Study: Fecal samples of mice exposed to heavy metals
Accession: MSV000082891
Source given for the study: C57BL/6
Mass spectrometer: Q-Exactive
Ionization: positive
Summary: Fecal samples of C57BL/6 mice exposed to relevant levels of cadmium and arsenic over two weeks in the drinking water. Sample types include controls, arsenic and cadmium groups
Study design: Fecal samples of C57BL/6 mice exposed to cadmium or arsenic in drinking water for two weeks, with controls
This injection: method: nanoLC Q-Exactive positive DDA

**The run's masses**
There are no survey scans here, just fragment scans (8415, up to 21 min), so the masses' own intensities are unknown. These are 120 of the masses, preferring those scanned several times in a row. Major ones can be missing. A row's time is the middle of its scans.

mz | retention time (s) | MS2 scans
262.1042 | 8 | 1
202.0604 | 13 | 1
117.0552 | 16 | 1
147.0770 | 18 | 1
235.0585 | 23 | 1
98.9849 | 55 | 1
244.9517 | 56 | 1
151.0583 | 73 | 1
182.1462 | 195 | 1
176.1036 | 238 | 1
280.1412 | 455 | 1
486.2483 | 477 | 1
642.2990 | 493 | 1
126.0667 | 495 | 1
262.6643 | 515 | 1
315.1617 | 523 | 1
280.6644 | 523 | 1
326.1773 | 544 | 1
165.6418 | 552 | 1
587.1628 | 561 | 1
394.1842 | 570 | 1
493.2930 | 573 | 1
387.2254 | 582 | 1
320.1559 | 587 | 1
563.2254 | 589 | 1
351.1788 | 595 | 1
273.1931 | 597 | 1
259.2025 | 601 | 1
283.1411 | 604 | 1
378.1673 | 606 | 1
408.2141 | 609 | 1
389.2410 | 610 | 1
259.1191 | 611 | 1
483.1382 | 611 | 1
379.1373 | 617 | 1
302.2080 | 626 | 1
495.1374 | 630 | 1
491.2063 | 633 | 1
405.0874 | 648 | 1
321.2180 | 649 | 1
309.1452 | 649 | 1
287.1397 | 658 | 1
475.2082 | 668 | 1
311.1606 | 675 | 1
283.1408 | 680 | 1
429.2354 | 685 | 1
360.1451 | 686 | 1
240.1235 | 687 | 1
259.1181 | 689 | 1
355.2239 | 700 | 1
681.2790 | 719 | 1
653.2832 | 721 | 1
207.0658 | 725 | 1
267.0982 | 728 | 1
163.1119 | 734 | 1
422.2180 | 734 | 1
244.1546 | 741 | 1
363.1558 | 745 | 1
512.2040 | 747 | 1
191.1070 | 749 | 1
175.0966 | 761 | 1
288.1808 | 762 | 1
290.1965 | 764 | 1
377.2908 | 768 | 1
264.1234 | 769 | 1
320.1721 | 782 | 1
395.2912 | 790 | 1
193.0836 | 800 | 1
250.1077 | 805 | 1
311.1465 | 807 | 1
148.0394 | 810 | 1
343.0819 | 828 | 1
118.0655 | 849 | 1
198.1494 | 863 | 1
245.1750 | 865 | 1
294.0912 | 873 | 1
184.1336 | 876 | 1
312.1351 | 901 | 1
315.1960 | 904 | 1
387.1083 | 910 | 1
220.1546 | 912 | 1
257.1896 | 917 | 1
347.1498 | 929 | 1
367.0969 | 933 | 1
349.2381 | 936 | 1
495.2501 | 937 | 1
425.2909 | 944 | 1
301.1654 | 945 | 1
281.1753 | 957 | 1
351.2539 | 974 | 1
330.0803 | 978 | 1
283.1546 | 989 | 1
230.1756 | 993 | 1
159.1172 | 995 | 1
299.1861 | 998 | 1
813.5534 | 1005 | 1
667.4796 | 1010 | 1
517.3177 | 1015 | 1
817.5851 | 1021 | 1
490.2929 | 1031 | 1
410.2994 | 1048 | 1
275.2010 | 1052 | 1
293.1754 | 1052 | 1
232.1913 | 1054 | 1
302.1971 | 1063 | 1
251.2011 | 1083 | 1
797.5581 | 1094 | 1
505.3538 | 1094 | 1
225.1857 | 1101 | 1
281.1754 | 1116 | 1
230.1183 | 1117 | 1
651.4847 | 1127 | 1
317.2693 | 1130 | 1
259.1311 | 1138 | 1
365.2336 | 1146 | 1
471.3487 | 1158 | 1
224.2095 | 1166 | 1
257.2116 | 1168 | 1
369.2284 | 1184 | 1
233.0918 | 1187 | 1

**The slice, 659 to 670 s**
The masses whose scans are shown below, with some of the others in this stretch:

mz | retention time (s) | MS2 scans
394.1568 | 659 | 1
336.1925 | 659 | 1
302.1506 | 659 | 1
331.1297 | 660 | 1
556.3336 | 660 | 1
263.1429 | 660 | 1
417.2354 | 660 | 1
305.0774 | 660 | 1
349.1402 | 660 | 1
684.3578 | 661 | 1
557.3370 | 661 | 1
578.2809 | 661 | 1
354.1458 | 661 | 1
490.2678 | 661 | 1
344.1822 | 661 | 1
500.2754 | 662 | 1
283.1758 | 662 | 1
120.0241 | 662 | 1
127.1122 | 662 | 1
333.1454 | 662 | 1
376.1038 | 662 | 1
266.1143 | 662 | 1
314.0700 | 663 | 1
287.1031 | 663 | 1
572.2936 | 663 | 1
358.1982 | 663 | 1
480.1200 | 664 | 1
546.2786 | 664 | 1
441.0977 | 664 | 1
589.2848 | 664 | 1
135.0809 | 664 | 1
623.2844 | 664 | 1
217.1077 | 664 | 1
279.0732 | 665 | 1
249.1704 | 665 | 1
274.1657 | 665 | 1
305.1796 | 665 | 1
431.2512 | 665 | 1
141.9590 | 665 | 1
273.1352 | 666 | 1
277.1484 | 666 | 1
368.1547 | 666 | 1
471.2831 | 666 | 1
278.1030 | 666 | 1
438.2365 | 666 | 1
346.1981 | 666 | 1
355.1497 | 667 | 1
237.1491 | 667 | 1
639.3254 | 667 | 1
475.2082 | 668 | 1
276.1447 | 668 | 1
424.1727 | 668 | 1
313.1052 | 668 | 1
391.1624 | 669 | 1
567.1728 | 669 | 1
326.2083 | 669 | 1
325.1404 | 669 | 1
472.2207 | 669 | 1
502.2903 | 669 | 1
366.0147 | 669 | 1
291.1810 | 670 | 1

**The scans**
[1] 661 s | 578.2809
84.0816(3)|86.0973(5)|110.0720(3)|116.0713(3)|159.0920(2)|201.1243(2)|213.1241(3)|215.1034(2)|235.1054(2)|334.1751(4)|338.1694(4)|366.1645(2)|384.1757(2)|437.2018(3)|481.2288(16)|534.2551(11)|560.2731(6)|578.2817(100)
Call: Ion C25H41N5NaO9+, likely [M+Na]+ of C25H41N5O9; structure open. (p = 0.89). Likely class: Polypeptides.
Fragment ions:
84.0816 = C5H10N+
86.0973 = C5H12N+
110.0720 = C5H8N3+
116.0713 = C5H10NO2+
159.0920 = C10H11N2+
201.1243 = C9H17N2O3+
213.1241 = C10H17N2O3+
215.1034 = C9H15N2O4+
235.1054 = C7H15N4O5+
437.2018 = C18H30N4NaO7+ (loss of C7H11NO2)
481.2288 = C20H34N4NaO8+ (loss of C5H7NO)
534.2551 = C23H37N5NaO8+ (loss of C2H4O)
560.2731 = C25H39N5NaO8+ (loss of H2O)
578.2817 = precursor

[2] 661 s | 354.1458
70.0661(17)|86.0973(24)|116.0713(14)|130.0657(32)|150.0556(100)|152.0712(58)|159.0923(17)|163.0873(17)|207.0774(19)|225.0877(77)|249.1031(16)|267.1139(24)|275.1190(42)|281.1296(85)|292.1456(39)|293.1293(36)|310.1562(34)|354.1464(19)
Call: Ion C19H20N3O4+, likely [M+H]+ of C19H19N3O4; structure open. (p = 0.85).
Candidates for C19H19N3O4 [M+H]+, with the chance of each:
46% Cc1ncc(CO)c(C2NC(C(=O)O)Cc3c2[nH]c2ccccc32)c1O
9% Cc1ncc(CO)c(C=NC(Cc2c[nH]c3ccccc23)C(=O)O)c1O
3% O=C(O)C1=CC(=CC=NC(Cc2c[nH]c3ccccc23)C(=O)O)CCN1
42% other
Fragment ions:
70.0661 = C4H8N+
86.0973 = C5H12N+
116.0713 = C5H10NO2+
130.0657 = C9H8N+
150.0556 = C8H8NO2+
152.0712 = C8H10NO2+
159.0923 = C10H11N2+ (loss of C9H9NO4)
163.0873 = C9H11N2O+ (loss of C10H9NO3)
207.0774 = C10H11N2O3+ (loss of C9H9NO)
225.0877 = C10H13N2O4+ (loss of C9H7N)
249.1031 = C16H13N2O+ (loss of C3H7NO3)
267.1139 = C16H15N2O2+ (loss of C3H5NO2)
275.1190 = C18H15N2O+ (loss of CH5NO3)
281.1296 = C17H17N2O2+ (loss of C2H3NO2)
292.1456 = C18H18N3O+ (loss of CH2O3)
293.1293 = C18H17N2O2+ (loss of CH3NO2)
310.1562 = C18H20N3O2+ (loss of CO2)
354.1464 = precursor

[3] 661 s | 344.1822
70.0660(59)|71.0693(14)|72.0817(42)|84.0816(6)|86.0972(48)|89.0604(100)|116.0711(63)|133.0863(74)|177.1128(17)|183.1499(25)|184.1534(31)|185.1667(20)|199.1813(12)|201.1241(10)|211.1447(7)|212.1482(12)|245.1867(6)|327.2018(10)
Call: Ion C15H26N3O6+, likely [M+H]+ of C15H25N3O6; structure open. (p = 0.90).
Fragment ions:
70.0660 = C4H8N+
72.0817 = C4H10N+
84.0816 = C5H10N+
86.0972 = C5H12N+
89.0604 = C4H9O2+
116.0711 = C5H10NO2+
133.0863 = C6H13O3+
177.1128 = C8H17O4+ (loss of C7H9N3O2)
183.1499 = C10H19N2O+ (loss of C5H7NO5)
185.1667 = C10H21N2O+ (loss of C5H5NO5)
199.1813 = C11H23N2O+ (loss of C4H3NO5)
201.1241 = C9H17N2O3+ (loss of C6H9NO3)
211.1447 = C11H19N2O2+ (loss of C4H7NO4)
245.1867 = C12H25N2O3+ (loss of C3HNO3)

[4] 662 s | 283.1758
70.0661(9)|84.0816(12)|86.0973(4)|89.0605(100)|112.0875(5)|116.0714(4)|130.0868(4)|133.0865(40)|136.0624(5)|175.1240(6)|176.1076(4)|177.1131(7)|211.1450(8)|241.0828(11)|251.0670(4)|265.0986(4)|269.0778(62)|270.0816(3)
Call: Fragments with one fitting formula: 133.0865 C6H13O3+, 89.0605 C4H9O2+, 84.0816 C5H10N+, 70.0661 C4H8N+. Often a marker: 133.0865 (polyethylene glycol unit), 89.0605 (polyethylene glycol unit); isomers are possible.

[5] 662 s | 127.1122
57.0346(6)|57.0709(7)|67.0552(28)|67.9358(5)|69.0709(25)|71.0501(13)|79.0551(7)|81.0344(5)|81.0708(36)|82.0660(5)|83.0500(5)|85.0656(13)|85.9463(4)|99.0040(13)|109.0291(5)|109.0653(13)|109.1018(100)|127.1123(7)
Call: Ion C8H15O+, likely [M+H]+ of C8H14O; structure open. (p = 0.87).
Fragment ions:
57.0346 = C3H5O+ (loss of C5H10)
57.0709 = C4H9+ (loss of C4H6O)
67.0552 = C5H7+ (loss of C3H8O)
69.0709 = C5H9+ (loss of C3H6O)
71.0501 = C4H7O+ (loss of C4H8)
79.0551 = C6H7+
81.0708 = C6H9+ (loss of C2H6O)
83.0500 = C5H7O+ (loss of C3H8)
85.0656 = C5H9O+ (loss of C3H6)
109.1018 = C8H13+ (loss of H2O)
127.1123 = precursor

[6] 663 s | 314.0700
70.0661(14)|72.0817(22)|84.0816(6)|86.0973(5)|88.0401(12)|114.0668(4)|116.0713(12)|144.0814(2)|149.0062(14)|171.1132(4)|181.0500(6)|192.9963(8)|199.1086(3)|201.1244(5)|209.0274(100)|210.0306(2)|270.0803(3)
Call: Ion C13H16NO6S+, likely [M+H]+ of C13H15NO6S; structure open. (p = 0.81).
Fragment ions:
70.0661 = C4H8N+
72.0817 = C4H10N+
84.0816 = C5H10N+
86.0973 = C5H12N+
88.0401 = C3H6NO2+
116.0713 = C5H10NO2+ (loss of C8H6O4S)
149.0062 = C8H5OS+ (loss of C5H11NO5)
181.0500 = C9H9O4+ (loss of C4H7NO2S)
192.9963 = C9H5O3S+ (loss of C4H11NO3)
209.0274 = C10H9O3S+ (loss of C3H7NO3)

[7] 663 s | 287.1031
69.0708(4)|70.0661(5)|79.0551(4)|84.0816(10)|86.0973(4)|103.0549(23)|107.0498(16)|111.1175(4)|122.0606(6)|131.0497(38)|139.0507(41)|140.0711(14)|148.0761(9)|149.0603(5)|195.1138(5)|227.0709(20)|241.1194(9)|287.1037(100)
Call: Best ion formula, uncertain: C15H15N2O4+. The call may need more than this one scan. (p = 0.59).
Fragment ions:
69.0708 = C5H9+
70.0661 = C4H8N+
79.0551 = C6H7+
84.0816 = C5H10N+
103.0549 = C8H7+ (loss of C7H8N2O4)
107.0498 = C7H7O+ (loss of C8H8N2O3)
122.0606 = C7H8NO+ (loss of C8H7NO3)
131.0497 = C9H7O+ (loss of C6H8N2O3)
139.0507 = C6H7N2O2+ (loss of C9H8O2)
140.0711 = C7H10NO2+ (loss of C8H5NO2)
148.0761 = C9H10NO+ (loss of C6H5NO3)
149.0603 = C9H9O2+ (loss of C6H6N2O2)
227.0709 = C14H11O3+ (loss of CH4N2O)
287.1037 = precursor

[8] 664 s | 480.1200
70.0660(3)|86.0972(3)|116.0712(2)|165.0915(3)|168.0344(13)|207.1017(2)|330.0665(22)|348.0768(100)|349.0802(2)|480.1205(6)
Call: Best ion formula, uncertain: C19H22N5O8S+. (p = 0.51)

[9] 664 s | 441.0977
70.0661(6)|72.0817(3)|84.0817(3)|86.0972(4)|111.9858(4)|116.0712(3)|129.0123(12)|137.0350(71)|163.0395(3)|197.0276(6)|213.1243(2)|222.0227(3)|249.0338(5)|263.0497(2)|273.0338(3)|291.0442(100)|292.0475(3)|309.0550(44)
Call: Losses from the precursor: C5H8O4 to 309.0550. Tentative formulas, best first: C18H21N2O9S+, score 0.72. The first would be C18H20N2O9S as [M+H]+. Under C18H21N2O9S+: assigned product ions: 309.0550 C13H13N2O5S+, 291.0442 C13H11N2O4S+, 249.0338 C11H9N2O3S+, 197.0276 C9H9O3S+, 137.0350 C6H5N2O2+, 129.0123 C4H5N2OS+, 70.0661 C4H8N+.

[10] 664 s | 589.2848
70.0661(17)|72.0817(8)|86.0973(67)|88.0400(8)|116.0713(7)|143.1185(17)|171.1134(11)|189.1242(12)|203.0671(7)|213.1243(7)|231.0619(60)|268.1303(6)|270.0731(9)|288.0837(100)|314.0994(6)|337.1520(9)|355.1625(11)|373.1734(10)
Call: Fragments with one fitting formula: 143.1185 C7H15N2O+, 116.0713 C5H10NO2+, 88.0400 C3H6NO2+, 86.0973 C5H12N+, 72.0817 C4H10N+, 70.0661 C4H8N+. Often a marker: 86.0973 (leucine or isoleucine immonium), 70.0661 (proline immonium); isomers are possible.

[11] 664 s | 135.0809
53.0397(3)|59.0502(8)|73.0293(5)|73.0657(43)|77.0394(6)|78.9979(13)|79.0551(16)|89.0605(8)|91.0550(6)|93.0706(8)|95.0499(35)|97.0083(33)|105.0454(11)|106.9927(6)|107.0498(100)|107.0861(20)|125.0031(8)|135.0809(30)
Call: Ion formula C9H11O+; adduct and structure open. (p = 1.00).
Fragment ions:
59.0502 = C3H7O+ (loss of C6H4)
77.0394 = C6H5+ (loss of C3H6O)
79.0551 = C6H7+ (loss of C3H4O)
91.0550 = C7H7+ (loss of C2H4O)
93.0706 = C7H9+ (loss of C2H2O)
95.0499 = C6H7O+ (loss of C3H4)
107.0498 = C7H7O+ (loss of C2H4)
107.0861 = C8H11+ (loss of CO)
135.0809 = precursor

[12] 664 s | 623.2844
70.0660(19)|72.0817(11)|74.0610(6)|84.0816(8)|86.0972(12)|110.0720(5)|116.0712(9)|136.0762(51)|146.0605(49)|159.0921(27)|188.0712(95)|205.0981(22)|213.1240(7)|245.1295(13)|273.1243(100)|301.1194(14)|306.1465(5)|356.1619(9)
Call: Best ion formula, uncertain: C31H39N6O8+. (p = 0.76).
Fragment ions:
70.0660 = C4H8N+
72.0817 = C4H10N+
74.0610 = C3H8NO+
84.0816 = C5H10N+
86.0972 = C5H12N+
110.0720 = C5H8N3+
116.0712 = C5H10NO2+
136.0762 = C8H10NO+
146.0605 = C9H8NO+
159.0921 = C10H11N2+
188.0712 = C11H10NO2+
205.0981 = C11H13N2O2+
213.1240 = C10H17N2O3+
245.1295 = C14H17N2O2+
273.1243 = C15H17N2O3+
301.1194 = C16H17N2O4+
306.1465 = C15H20N3O4+
356.1619 = C19H22N3O4+

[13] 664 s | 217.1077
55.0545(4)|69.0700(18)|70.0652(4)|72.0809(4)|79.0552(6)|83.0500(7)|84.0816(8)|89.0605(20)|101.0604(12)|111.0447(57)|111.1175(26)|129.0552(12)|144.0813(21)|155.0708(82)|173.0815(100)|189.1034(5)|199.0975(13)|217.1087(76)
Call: Best ion formula, uncertain: C10H17O5+. (p = 0.82).
Fragment ions:
55.0545 = C4H7+ (loss of C6H10O5)
69.0700 = C5H9+ (loss of C5H8O5)
79.0552 = C6H7+ (loss of C4H10O5)
83.0500 = C5H7O+ (loss of C5H10O4)
89.0605 = C4H9O2+ (loss of C6H8O3)
101.0604 = C5H9O2+ (loss of C5H8O3)
111.0447 = C6H7O2+ (loss of C4H10O3)
111.1175 = C8H15+ (loss of C2H2O5)
129.0552 = C6H9O3+ (loss of C4H8O2)
155.0708 = C8H11O3+ (loss of C2H6O2)
173.0815 = C8H13O4+ (loss of C2H4O)
199.0975 = C10H15O4+ (loss of H2O)
217.1087 = precursor

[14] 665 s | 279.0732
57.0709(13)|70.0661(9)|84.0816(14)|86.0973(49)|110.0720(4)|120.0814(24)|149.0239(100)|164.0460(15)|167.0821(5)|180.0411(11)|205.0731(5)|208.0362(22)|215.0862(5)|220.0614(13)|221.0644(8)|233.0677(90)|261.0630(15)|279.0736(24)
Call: Ion C11H11N4O5+, likely [M+H]+ of C11H10N4O5; structure open. (p = 0.78).
Fragment ions:
110.0720 = C5H8N3+ (loss of C6H3NO5)
120.0814 = C8H10N+ (loss of C3HN3O5)
149.0239 = C8H5O3+ (loss of C3H6N4O2)
164.0460 = C7H6N3O2+ (loss of C4H5NO3)
167.0821 = C8H11N2O2+ (loss of C3N2O3)
180.0411 = C7H6N3O3+ (loss of C4H5NO2)
205.0731 = C9H9N4O2+ (loss of C2H2O3)
208.0362 = C8H6N3O4+ (loss of C3H5NO)
233.0677 = C10H9N4O3+ (loss of CH2O2)
261.0630 = C11H9N4O4+ (loss of H2O)
279.0736 = precursor

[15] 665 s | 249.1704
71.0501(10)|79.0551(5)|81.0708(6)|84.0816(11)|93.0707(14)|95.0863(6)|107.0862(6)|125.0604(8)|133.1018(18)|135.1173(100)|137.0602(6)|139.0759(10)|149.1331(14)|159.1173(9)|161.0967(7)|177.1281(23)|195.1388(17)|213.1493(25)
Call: Losses from the precursor: 2 H2O to 213.1493, 3 H2O to 195.1388. Fragments with one fitting formula: 84.0816 C5H10N+, 71.0501 C4H7O+.

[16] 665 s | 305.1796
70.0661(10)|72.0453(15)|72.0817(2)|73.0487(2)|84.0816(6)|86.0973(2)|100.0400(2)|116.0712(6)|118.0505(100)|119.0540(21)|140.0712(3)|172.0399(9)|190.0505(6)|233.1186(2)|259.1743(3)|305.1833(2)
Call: Fragments with one fitting formula: 84.0816 C5H10N+, 72.0453 C3H6NO+, 70.0661 C4H8N+.

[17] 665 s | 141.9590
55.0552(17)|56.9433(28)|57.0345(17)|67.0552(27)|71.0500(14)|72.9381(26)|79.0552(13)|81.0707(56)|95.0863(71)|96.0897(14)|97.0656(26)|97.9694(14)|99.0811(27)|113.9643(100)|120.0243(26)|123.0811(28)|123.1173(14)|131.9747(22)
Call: Probably not a sample metabolite as such: iron adduct ion, FeC3H4NO2+. (p = 0.97)

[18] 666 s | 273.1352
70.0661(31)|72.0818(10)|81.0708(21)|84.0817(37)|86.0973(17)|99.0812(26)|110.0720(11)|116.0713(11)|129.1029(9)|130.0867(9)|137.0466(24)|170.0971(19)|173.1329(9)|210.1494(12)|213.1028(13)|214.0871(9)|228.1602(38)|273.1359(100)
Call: Fragments with one fitting formula: 170.0971 C12H12N+, 137.0466 C5H5N4O+, 129.1029 C6H13N2O+, 116.0713 C5H10NO2+, 110.0720 C5H8N3+, 99.0812 C6H11O+, 86.0973 C5H12N+, 84.0817 C5H10N+, 81.0708 C6H9+, 72.0818 C4H10N+, 70.0661 C4H8N+. Often a marker: 110.0720 (histidine immonium), 86.0973 (leucine or isoleucine immonium), 84.0817 (lysine or pipecolate immonium); isomers are possible.

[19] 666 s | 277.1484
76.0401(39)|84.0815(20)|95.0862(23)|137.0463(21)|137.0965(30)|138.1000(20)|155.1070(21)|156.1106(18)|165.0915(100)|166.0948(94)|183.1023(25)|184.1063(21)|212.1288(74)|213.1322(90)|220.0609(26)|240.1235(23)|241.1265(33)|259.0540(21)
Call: Ion C12H22NO6+, likely [M+H]+ of C12H21NO6; structure open. (p = 0.81) Likely class: Carboxylic acids and derivatives. What was isolated is the M+1 isotope of that ion.

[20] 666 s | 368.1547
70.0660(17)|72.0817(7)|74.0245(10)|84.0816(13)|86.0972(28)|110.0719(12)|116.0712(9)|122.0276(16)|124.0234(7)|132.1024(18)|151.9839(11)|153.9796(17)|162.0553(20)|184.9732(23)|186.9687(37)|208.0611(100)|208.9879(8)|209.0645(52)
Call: Fragments with one fitting formula: 132.1024 C6H14NO2+, 116.0712 C5H10NO2+, 110.0719 C5H8N3+, 86.0972 C5H12N+, 84.0816 C5H10N+, 74.0245 C2H4NO2+, 72.0817 C4H10N+, 70.0660 C4H8N+. Often a marker: 86.0972 (leucine or isoleucine immonium), 70.0660 (proline immonium); isomers are possible.

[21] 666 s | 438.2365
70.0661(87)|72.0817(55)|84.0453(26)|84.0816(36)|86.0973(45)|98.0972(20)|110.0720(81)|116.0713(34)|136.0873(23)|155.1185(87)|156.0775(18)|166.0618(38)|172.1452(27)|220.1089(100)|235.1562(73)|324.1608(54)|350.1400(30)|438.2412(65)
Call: Losses from the precursor: C8H13NO5 to 235.1562. Fragments with one fitting formula: 172.1452 C8H18N3O+, 156.0775 C6H10N3O2+, 155.1185 C8H15N2O+, 136.0873 C7H10N3+, 116.0713 C5H10NO2+, 110.0720 C5H8N3+, 98.0972 C6H12N+, 86.0973 C5H12N+, 84.0816 C5H10N+, 84.0453 C4H6NO+, 72.0817 C4H10N+, 70.0661 C4H8N+. Often a marker: 110.0720 (histidine immonium), 86.0973 (leucine or isoleucine immonium), 84.0816 (lysine or pipecolate immonium); isomers are possible.

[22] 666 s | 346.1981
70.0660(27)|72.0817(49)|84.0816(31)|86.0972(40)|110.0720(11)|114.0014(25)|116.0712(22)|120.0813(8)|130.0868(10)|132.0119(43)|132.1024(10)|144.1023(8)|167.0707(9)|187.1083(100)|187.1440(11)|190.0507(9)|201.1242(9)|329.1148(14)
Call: Best ion formula, uncertain: C15H28N3O6+. (p = 0.59).
Candidates for C15H27N3O6 [M+H]+, with the chance of each:
14% Val-Asp-Leu, CC(C)CC(NC(=O)C(CC(=O)O)NC(=O)C(N)C(C)C)C(=O)O
11% Val-Asp-Ile, CCC(C)C(NC(=O)C(CC(=O)O)NC(=O)C(N)C(C)C)C(=O)O
6% Asp-Val-Leu, CC(C)CC(NC(=O)C(NC(=O)C(N)CC(=O)O)C(C)C)C(=O)O
5% Asp-Val-Ile, CCC(C)C(NC(=O)C(NC(=O)C(N)CC(=O)O)C(C)C)C(=O)O
64% other
Fragment ions:
70.0660 = C4H8N+
72.0817 = C4H10N+
84.0816 = C5H10N+
86.0972 = C5H12N+
110.0720 = C5H8N3+
116.0712 = C5H10NO2+
120.0813 = C8H10N+
130.0868 = C6H12NO2+
132.1024 = C6H14NO2+
144.1023 = C7H14NO2+
167.0707 = C9H11O3+ (loss of C6H17N3O3)
187.1083 = C8H15N2O3+ (loss of C7H13NO3)
190.0507 = C10H8NO3+
201.1242 = C9H17N2O3+ (loss of C6H11NO3)

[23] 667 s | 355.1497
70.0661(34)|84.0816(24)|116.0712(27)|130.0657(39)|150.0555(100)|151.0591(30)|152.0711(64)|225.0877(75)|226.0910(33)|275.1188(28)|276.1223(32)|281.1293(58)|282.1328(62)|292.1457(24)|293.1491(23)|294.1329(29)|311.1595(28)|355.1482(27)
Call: Losses from the precursor: C8H13NO5 to 152.0711. Fragments with one fitting formula: 130.0657 C9H8N+, 116.0712 C5H10NO2+, 84.0816 C5H10N+, 70.0661 C4H8N+. Often a marker: 130.0657 (indole methylene), 84.0816 (lysine or pipecolate immonium), 70.0661 (proline immonium); isomers are possible.

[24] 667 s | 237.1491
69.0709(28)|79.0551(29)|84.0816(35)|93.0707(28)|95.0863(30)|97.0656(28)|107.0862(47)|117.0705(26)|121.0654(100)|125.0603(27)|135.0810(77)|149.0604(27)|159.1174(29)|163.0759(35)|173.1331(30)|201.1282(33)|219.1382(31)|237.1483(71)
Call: Losses from the precursor: H2O to 219.1382, 2 H2O to 201.1282, CH2O2 + H2O to 173.1331. Fragments with one fitting formula: 173.1331 C13H17+, 159.1174 C12H15+, 135.0810 C9H11O+, 125.0603 C7H9O2+, 121.0654 C8H9O+, 117.0705 C9H9+, 107.0862 C8H11+, 97.0656 C6H9O+, 95.0863 C7H11+, 93.0707 C7H9+, 84.0816 C5H10N+, 79.0551 C6H7+, 69.0709 C5H9+. Often a marker: 84.0816 (lysine or pipecolate immonium); isomers are possible.

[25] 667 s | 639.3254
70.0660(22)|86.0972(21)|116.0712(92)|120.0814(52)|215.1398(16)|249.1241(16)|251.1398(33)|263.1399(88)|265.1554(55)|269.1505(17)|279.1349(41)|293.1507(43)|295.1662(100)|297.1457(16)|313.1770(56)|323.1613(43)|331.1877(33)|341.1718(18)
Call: Best ion formula, uncertain: C30H47N4O11+. (p = 0.64).
Candidates for C30H46N4O11 [M+H]+, with the chance of each:
14% CC(C)CC(NC(=O)C(NCC(=O)C(O)C(O)C(O)CO)C(C)O)C(=O)NC(Cc1ccccc1)C(=O)N1CCCC1C(=O)O (in silico)
86% other
Fragment ions:
70.0660 = C4H8N+
86.0972 = C5H12N+
116.0712 = C5H10NO2+
120.0814 = C8H10N+
215.1398 = C10H19N2O3+
249.1241 = C13H17N2O3+
251.1398 = C13H19N2O3+
263.1399 = C14H19N2O3+
265.1554 = C14H21N2O3+
269.1505 = C13H21N2O4+
279.1349 = C14H19N2O4+
293.1507 = C15H21N2O4+
295.1662 = C15H23N2O4+
297.1457 = C14H21N2O5+
313.1770 = C15H25N2O5+
323.1613 = C16H23N2O5+
331.1877 = C15H27N2O6+
341.1718 = C16H25N2O6+

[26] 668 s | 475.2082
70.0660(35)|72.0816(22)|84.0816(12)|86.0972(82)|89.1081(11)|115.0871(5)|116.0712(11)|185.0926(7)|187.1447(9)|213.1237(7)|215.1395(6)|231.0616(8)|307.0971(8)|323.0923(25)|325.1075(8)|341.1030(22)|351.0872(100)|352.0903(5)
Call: Fragments with one fitting formula: 116.0712 C5H10NO2+, 115.0871 C5H11N2O+, 89.1081 C4H13N2+, 86.0972 C5H12N+, 84.0816 C5H10N+, 72.0816 C4H10N+, 70.0660 C4H8N+. Often a marker: 86.0972 (leucine or isoleucine immonium), 70.0660 (proline immonium); isomers are possible.

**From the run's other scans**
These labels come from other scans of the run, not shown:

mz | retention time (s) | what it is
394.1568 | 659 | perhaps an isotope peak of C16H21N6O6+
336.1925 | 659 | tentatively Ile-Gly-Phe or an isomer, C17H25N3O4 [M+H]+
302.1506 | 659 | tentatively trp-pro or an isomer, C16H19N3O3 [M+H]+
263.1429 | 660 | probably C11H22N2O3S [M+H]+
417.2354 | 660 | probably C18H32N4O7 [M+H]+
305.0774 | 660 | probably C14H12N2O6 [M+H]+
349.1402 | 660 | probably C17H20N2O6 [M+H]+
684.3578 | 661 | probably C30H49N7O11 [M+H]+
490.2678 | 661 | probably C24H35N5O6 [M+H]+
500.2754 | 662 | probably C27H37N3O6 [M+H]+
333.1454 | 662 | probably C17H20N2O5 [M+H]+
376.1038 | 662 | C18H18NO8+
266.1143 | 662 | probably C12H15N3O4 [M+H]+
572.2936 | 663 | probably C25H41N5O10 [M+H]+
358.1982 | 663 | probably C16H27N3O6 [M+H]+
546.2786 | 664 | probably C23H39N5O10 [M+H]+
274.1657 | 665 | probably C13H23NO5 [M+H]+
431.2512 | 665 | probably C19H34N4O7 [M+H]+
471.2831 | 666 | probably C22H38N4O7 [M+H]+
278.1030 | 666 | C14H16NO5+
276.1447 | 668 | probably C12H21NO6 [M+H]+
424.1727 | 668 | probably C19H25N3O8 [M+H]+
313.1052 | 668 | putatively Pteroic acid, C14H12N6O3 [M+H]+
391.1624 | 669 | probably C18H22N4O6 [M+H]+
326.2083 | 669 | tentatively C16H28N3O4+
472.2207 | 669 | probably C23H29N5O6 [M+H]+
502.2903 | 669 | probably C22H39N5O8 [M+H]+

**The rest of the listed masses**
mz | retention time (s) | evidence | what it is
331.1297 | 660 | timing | probably [M+H-H2O]+ of the molecule that gives 349.1402 (C17H20N2O6)
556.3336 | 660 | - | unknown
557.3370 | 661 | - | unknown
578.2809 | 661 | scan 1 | probably C25H41N5O9 [M+Na]+
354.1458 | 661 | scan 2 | probably C19H19N3O4 [M+H]+
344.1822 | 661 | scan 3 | probably C15H25N3O6 [M+H]+
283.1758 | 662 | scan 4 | unknown
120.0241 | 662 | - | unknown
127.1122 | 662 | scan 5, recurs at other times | probably C8H14O [M+H]+ (perhaps background, or a peak's tail)
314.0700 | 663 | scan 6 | probably C13H15NO6S [M+H]+
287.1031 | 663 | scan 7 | tentatively C15H15N2O4+
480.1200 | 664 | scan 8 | tentatively C19H22N5O8S+
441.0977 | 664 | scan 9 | unknown
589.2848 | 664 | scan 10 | unknown
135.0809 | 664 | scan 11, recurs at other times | C9H11O+ (perhaps background, or a peak's tail)
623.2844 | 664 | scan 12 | tentatively C31H39N6O8+
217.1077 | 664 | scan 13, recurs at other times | tentatively C10H17O5+ (perhaps background, or a peak's tail)
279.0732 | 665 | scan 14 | probably C11H10N4O5 [M+H]+
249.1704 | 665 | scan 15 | unknown
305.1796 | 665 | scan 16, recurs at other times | unknown (perhaps background, or a peak's tail)
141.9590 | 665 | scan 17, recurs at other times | probably an iron adduct ion (perhaps background, or a peak's tail)
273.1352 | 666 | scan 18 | unknown
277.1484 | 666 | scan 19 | perhaps an isotope peak of C12H22NO6+
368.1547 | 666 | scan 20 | unknown
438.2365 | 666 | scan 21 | unknown
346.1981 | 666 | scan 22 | tentatively C15H28N3O6+
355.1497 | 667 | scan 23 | unknown
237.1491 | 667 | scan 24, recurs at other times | unknown (perhaps background, or a peak's tail)
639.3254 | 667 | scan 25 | tentatively C30H47N4O11+
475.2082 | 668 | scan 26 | unknown
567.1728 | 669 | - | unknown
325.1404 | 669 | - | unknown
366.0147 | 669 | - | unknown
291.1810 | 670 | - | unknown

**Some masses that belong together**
- At 660 s, 2 masses probably come from one molecule, C17H20N2O6: 349.1402 [M+H]+ and 331.1297 [M+H-H2O]+.